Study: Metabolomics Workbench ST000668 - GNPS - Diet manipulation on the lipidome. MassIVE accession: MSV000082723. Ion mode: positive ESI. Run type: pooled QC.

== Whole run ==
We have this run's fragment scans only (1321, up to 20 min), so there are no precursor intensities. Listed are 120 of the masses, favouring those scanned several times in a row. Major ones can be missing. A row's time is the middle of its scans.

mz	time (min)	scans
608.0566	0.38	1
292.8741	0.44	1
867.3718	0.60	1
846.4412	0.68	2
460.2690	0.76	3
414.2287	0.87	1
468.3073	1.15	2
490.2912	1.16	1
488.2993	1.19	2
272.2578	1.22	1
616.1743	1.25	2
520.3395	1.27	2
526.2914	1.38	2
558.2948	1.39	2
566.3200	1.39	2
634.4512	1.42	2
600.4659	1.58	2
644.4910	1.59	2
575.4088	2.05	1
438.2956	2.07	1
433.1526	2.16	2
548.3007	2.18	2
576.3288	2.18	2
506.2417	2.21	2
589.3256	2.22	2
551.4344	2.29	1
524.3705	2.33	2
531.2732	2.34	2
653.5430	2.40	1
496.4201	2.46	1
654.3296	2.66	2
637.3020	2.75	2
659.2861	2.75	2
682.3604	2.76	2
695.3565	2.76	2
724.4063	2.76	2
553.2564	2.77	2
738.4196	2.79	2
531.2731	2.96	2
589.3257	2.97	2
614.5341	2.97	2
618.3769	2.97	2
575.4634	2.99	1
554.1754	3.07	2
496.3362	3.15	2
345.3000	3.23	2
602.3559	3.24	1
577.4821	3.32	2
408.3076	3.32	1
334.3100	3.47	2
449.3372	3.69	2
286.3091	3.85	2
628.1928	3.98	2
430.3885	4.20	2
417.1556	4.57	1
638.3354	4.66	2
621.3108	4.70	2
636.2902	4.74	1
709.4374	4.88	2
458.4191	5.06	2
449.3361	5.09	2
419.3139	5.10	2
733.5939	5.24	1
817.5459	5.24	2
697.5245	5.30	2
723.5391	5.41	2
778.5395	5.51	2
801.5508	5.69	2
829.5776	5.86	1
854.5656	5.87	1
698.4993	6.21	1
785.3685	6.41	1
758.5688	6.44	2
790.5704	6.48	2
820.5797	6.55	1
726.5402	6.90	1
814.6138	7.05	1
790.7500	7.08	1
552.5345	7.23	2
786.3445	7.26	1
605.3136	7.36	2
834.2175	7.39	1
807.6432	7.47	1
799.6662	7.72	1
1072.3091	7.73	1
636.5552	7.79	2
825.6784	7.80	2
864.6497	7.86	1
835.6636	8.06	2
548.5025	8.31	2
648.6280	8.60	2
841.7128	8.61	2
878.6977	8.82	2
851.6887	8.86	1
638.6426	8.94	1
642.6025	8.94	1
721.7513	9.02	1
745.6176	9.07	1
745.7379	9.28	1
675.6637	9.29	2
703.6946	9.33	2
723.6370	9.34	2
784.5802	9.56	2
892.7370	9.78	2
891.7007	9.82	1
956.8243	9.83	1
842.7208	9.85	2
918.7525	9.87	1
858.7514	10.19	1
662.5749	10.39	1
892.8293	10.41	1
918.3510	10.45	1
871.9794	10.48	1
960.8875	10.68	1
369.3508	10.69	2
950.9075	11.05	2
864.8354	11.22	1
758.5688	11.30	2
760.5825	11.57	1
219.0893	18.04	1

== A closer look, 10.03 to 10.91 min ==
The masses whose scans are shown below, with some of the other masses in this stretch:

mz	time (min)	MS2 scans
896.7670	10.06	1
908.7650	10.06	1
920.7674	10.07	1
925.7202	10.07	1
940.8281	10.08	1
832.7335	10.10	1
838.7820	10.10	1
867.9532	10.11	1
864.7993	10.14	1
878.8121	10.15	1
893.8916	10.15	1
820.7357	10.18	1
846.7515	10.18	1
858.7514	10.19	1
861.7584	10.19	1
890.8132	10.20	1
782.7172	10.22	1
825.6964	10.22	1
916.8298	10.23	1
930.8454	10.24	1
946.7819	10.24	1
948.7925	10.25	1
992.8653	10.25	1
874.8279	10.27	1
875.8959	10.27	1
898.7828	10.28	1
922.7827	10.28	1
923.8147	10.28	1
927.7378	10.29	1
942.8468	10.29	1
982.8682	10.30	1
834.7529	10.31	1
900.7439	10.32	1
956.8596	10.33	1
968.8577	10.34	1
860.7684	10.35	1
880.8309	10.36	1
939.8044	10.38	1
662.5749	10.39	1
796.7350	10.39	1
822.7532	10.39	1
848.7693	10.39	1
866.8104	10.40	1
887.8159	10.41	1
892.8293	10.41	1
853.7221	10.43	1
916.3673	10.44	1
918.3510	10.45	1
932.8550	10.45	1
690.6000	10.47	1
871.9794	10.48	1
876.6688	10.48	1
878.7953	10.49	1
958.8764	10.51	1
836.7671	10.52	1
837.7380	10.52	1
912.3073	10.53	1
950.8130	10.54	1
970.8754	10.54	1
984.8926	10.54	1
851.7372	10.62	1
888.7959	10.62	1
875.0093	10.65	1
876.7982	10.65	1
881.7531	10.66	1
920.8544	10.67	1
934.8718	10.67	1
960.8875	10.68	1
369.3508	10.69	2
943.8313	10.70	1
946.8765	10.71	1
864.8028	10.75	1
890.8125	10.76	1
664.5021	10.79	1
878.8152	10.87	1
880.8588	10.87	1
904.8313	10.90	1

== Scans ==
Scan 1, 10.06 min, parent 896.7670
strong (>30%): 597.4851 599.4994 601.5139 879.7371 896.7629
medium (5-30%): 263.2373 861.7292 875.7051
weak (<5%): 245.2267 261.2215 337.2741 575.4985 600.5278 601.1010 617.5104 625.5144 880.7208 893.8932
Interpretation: Fragments: 879.7371 C57H99O6+, 599.4994 C39H67O4+, 597.4851 C39H65O4+. [M+NH4]+ of TG 54:6, C57H98O6 (rule-based lipid annotation).

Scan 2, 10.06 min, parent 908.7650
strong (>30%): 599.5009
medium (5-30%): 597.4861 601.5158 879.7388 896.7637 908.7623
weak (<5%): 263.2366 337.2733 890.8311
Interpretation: Assigned product ions: 879.7388 C57H99O6+, 601.5158 C39H69O4+, 599.5009 C39H67O4+, 597.4861 C39H65O4+. C58H102NO6+; most likely C58H98O6 as [M+NH4]+. No structure assigned. Confidence 0.76.

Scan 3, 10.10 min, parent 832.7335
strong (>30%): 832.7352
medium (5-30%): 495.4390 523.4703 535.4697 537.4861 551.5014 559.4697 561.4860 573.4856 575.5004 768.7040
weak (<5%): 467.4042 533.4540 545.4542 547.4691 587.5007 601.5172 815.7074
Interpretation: Assigned ions: 535.4697 C34H63O4+, 495.4390 C31H59O4+. The ion is C52H98NO6+. Confidence 0.99. Likely class: Glycerolipids.

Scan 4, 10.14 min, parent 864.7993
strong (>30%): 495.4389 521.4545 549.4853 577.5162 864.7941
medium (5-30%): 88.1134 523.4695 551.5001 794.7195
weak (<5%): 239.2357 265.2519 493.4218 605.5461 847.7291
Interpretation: The ion is C54H106NO6+. Confidence 1.00. Likely class: Glycerolipids.

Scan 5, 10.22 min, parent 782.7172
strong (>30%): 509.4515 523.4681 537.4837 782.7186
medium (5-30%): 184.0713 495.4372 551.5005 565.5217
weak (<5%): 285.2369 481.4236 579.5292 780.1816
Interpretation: Fragments: 565.5217 C36H69O4+, 551.5005 C35H67O4+, 537.4837 C34H65O4+, 523.4681 C33H63O4+, 495.4372 C31H59O4+, 481.4236 C30H57O4+. Level 3: TG 45:0 | C48H92O6 | [M+NH4]+.

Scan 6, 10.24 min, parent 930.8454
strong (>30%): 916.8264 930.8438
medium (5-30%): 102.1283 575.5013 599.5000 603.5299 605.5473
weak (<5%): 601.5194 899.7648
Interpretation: Assigned ions: 916.8264 C58H110NO6+, 575.5013 C37H67O4+. Ion formula probably C59H112NO6+. Confidence 0.75.

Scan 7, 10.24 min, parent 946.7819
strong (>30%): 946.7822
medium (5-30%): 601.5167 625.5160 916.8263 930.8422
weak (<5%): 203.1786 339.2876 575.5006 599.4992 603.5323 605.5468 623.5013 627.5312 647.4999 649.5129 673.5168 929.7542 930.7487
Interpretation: Fragment formulas: 625.5160 C41H69O4+, 601.5167 C39H69O4+. Lipid: TG 58:9 (C61H100O6, [M+NH4]+). Sum composition; the individual chains are not resolved.

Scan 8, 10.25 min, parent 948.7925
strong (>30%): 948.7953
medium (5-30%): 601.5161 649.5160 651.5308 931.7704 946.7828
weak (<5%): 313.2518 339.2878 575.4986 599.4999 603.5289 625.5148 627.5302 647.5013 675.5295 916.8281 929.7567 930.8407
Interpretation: Fragments: 931.7704 C61H103O6+, 651.5308 C43H71O4+, 649.5160 C43H69O4+, 601.5161 C39H69O4+. The ion is C61H106NO6+. Confidence 0.98. Likely class: Glycerolipids.

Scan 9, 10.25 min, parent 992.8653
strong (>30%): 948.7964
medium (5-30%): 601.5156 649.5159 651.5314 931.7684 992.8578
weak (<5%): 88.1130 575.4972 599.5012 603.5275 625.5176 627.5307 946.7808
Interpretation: Assigned ions: 948.7964 C61H106NO6+, 601.5156 C39H69O4+. Ion formula probably C64H114NO6+. Confidence 0.77. Likely class: Glycerolipids.

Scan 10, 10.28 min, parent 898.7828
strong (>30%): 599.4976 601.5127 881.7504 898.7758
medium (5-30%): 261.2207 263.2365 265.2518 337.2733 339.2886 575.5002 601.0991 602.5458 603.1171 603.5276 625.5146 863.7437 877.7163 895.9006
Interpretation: Formula only (level 4): ion C57H104NO6+; adduct uncertain.

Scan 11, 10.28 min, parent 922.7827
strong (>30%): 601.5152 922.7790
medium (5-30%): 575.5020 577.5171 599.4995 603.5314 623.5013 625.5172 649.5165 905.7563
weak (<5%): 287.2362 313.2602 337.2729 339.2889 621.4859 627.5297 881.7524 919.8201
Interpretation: Fragments: 601.5152 C39H69O4+, 599.4995 C39H67O4+. Lipid: TG 56:7 (C59H100O6, [M+NH4]+). Only the total of carbons and double bonds is known.

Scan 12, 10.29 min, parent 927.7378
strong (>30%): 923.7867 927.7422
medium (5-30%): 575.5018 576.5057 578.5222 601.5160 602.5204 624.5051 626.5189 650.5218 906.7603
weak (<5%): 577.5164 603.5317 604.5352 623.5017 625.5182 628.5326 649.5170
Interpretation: Elutes with scan 11, and together they fit one molecule, C59H100O6, as [M+NH4]+ there and [M+Na]+ here. That would make the ion C59H100NaO6+.

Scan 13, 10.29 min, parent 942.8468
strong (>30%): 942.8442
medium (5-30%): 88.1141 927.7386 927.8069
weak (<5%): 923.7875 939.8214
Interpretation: Ion formula probably C60H112NO6+.

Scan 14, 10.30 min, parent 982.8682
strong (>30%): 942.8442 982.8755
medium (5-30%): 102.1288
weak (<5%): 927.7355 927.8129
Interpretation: Ion formula probably C63H114NO6+. What was isolated is the M+2 isotope of that ion. Confidence 0.65.

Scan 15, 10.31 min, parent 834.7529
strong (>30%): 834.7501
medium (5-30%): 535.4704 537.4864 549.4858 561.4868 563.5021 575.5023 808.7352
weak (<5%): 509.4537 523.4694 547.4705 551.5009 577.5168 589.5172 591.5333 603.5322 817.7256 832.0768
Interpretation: Fragments: 575.5023 C37H67O4+, 561.4868 C36H65O4+, 537.4864 C34H65O4+. The ion is C52H100NO6+. Confidence 1.00. Likely class: Glycerolipids.

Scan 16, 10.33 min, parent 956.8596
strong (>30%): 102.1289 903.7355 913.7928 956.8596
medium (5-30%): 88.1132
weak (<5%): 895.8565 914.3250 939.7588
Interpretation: Ion formula probably C61H114NO6+. This scan alone may not settle the call.

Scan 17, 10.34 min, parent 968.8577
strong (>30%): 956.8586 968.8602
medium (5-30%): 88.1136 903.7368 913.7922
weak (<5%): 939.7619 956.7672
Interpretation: Ion formula probably C62H114NO6+. This scan alone may not settle the call.

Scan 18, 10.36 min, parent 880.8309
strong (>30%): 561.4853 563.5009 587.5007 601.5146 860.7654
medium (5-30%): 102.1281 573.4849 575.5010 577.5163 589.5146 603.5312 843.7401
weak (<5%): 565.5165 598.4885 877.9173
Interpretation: Ion formula probably C55H110NO6+.

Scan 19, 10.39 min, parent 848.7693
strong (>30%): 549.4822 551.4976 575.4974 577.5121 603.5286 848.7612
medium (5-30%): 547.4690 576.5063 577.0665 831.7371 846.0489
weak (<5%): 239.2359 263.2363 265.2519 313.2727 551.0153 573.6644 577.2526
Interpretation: Fragment formulas: 831.7371 C53H99O6+, 547.4690 C35H63O4+, 313.2727 C19H37O3+, 265.2519 C18H33O+, 263.2363 C18H31O+, 239.2359 C16H31O+. Lipid: TG 50:2 (C53H98O6, [M+NH4]+).

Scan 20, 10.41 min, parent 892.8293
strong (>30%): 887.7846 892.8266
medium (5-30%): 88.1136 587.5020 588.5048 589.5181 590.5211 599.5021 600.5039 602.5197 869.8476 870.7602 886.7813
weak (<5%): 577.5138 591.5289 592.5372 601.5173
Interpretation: Ion formula probably C56H110NO6+. This scan alone may not settle the call. Much of the strong signal is not assigned to this ion.

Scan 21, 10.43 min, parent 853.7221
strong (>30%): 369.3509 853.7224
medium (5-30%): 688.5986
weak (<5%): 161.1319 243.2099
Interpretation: Elutes with scan 19, and together they fit one molecule, C53H98O6, as [M+NH4]+ there and [M+Na]+ here. So this ion is probably C53H98NaO6+.

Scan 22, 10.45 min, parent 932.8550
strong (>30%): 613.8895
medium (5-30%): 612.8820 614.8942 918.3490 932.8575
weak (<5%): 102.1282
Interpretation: Ion formula probably C59H114NO6+. This scan alone may not settle the call. Much of the strong signal is not assigned to this ion.

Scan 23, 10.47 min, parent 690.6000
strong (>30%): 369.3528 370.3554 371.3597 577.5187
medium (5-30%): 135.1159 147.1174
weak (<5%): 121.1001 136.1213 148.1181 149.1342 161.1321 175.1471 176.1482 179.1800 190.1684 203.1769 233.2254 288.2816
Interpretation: Fragment formulas: 577.5187 C37H69O4+, 369.3528 C27H45+, 147.1174 C11H15+, 135.1159 C10H15+. Ion formula probably C43H80NO5+. Confidence 0.55.

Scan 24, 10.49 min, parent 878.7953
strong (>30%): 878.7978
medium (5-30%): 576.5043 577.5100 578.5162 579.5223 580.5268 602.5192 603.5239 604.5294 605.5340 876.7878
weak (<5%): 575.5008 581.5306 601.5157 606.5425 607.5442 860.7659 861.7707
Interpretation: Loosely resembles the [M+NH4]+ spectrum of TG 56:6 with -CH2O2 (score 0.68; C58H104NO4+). Neutral losses: NH3 to 861.7707.

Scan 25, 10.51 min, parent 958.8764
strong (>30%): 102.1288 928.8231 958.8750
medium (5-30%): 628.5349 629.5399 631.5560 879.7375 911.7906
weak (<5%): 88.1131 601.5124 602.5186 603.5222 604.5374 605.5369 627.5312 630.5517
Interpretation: Ion formula probably C61H116NO6+. This scan alone may not settle the call.

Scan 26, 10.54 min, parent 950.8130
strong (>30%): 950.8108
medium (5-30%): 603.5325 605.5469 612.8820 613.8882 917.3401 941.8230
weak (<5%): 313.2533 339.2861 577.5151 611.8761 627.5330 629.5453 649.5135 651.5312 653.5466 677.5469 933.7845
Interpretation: Peaks explained: 933.7845 C61H105O6+, 653.5466 C43H73O4+, 651.5312 C43H71O4+, 629.5453 C41H73O4+, 605.5469 C39H73O4+, 603.5325 C39H71O4+. triacylglycerol; TG 58:7; C61H104O6; [M+NH4]+. Sum composition; the individual chains are not resolved.

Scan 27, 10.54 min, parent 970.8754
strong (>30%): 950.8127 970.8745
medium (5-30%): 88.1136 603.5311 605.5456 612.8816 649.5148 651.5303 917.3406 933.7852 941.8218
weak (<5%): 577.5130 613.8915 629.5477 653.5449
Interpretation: Fragments: 605.5456 C39H73O4+, 603.5311 C39H71O4+. Ion formula probably C62H116NO6+.

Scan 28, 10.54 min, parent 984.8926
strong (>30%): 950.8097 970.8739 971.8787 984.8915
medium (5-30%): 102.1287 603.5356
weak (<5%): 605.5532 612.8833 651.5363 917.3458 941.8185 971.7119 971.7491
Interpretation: Ion formula probably C63H118NO6+. This scan alone may not settle the call.

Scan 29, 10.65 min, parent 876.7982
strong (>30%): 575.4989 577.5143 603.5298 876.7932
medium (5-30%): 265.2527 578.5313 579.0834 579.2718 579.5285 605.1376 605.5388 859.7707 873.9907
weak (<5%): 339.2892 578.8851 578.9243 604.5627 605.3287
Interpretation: Assigned ions: 603.5298 C39H71O4+, 577.5143 C37H69O4+. [M+NH4]+ of TG 52:2, C55H102O6 (rule-based lipid annotation).

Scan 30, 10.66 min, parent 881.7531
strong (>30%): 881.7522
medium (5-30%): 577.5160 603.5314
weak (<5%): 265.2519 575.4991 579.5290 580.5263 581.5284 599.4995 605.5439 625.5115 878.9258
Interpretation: Comes out with scan 29, and the two masses fit one molecule, C55H102O6, as [M+NH4]+ there and [M+Na]+ here. The ion is then C55H102NaO6+.

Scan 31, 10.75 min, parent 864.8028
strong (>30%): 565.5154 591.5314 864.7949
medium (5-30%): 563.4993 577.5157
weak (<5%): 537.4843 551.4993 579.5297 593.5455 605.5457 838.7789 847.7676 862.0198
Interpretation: Fragments: 838.7789 C52H104NO6+, 605.5457 C39H73O4+, 591.5314 C38H71O4+, 577.5157 C37H69O4+, 565.5154 C36H69O4+, 563.4993 C36H67O4+. triacylglycerol; TG 51:1; C54H102O6; [M+NH4]+.

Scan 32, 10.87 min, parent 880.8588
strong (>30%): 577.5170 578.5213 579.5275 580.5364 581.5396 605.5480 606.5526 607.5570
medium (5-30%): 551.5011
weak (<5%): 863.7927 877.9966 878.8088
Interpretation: Ion formula probably C56H112NO5+. What was isolated is the M+2 isotope of that ion.

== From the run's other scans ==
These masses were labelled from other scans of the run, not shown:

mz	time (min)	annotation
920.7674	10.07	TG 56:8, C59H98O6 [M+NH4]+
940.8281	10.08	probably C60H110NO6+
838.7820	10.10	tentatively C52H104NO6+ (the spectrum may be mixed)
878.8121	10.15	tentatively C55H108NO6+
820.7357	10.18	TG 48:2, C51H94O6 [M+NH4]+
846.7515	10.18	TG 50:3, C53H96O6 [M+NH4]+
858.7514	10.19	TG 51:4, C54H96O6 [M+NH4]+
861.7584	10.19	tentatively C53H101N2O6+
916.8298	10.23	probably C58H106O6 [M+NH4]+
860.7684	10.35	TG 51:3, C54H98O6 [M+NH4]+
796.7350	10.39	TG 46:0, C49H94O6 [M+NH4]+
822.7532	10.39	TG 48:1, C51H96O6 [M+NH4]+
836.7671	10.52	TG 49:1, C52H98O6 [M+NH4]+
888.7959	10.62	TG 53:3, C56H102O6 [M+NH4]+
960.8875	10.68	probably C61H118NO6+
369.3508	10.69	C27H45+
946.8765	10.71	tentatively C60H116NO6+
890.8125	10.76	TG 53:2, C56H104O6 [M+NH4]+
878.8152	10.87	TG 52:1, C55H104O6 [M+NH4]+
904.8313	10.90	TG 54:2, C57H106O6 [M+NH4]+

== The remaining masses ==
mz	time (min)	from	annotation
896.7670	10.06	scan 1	TG 54:6, C57H98O6 [M+NH4]+
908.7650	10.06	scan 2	probably C58H98O6 [M+NH4]+
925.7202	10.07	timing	probably [M+Na]+ of the molecule that gives 920.7674 (TG 56:8)
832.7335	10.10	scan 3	C52H98NO6+
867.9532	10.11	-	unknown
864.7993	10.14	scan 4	C54H106NO6+
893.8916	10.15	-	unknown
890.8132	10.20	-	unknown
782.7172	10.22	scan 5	TG 45:0, C48H92O6 [M+NH4]+
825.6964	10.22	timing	probably [M+Na]+ of the molecule that gives 820.7357 (TG 48:2)
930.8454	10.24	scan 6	tentatively C59H112NO6+
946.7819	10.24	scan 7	TG 58:9, C61H100O6 [M+NH4]+
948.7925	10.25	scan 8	C61H106NO6+
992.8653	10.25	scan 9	tentatively C64H114NO6+
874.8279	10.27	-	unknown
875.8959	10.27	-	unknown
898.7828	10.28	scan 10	C57H104NO6+
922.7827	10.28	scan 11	TG 56:7, C59H100O6 [M+NH4]+
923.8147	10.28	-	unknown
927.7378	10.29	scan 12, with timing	probably [M+Na]+ of the molecule that gives 922.7827 (TG 56:7)
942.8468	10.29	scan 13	tentatively C60H112NO6+
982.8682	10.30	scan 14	perhaps an isotope peak of C63H114NO6+
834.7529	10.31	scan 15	C52H100NO6+
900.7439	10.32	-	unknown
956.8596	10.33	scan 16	tentatively C61H114NO6+
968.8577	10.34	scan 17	tentatively C62H114NO6+
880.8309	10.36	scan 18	tentatively C55H110NO6+
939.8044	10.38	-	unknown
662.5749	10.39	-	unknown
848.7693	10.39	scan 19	TG 50:2, C53H98O6 [M+NH4]+
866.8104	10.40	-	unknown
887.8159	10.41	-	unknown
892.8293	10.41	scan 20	tentatively C56H110NO6+ (the spectrum may be mixed)
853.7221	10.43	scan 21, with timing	probably [M+Na]+ of the molecule that gives 848.7693 (TG 50:2)
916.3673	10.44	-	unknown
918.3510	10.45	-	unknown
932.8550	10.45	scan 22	tentatively C59H114NO6+ (the spectrum may be mixed)
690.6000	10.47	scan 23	tentatively C43H80NO5+
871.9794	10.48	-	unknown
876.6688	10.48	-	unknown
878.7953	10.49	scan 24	unknown
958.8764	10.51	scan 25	tentatively C61H116NO6+
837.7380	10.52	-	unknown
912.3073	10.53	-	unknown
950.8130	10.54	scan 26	TG 58:7, C61H104O6 [M+NH4]+
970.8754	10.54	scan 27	tentatively C62H116NO6+
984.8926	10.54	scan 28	tentatively C63H118NO6+
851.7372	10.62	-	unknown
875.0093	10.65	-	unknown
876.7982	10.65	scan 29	TG 52:2, C55H102O6 [M+NH4]+
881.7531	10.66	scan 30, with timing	probably [M+Na]+ of the molecule that gives 876.7982 (TG 52:2)
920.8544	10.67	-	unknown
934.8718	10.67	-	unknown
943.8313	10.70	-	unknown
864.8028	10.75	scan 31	TG 51:1, C54H102O6 [M+NH4]+
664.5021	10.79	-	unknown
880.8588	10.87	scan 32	perhaps an isotope peak of C56H112NO5+

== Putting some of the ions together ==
- At 10.07 min, 2 masses probably come from one molecule, TG 56:8 (C59H98O6): 920.7674 [M+NH4]+ and 925.7202 [M+Na]+.
- At 10.18 min, 2 masses probably come from one molecule, TG 48:2 (C51H94O6): 820.7357 [M+NH4]+ and 825.6964 [M+Na]+.
- At 10.28 min, 2 masses probably come from one molecule, TG 56:7 (C59H100O6): 922.7827 [M+NH4]+ and 927.7378 [M+Na]+.
- At 10.39 min, 2 masses probably come from one molecule, TG 50:2 (C53H98O6): 848.7693 [M+NH4]+ and 853.7221 [M+Na]+.
- At 10.65 min, 2 masses probably come from one molecule, TG 52:2 (C55H102O6): 876.7982 [M+NH4]+ and 881.7531 [M+Na]+.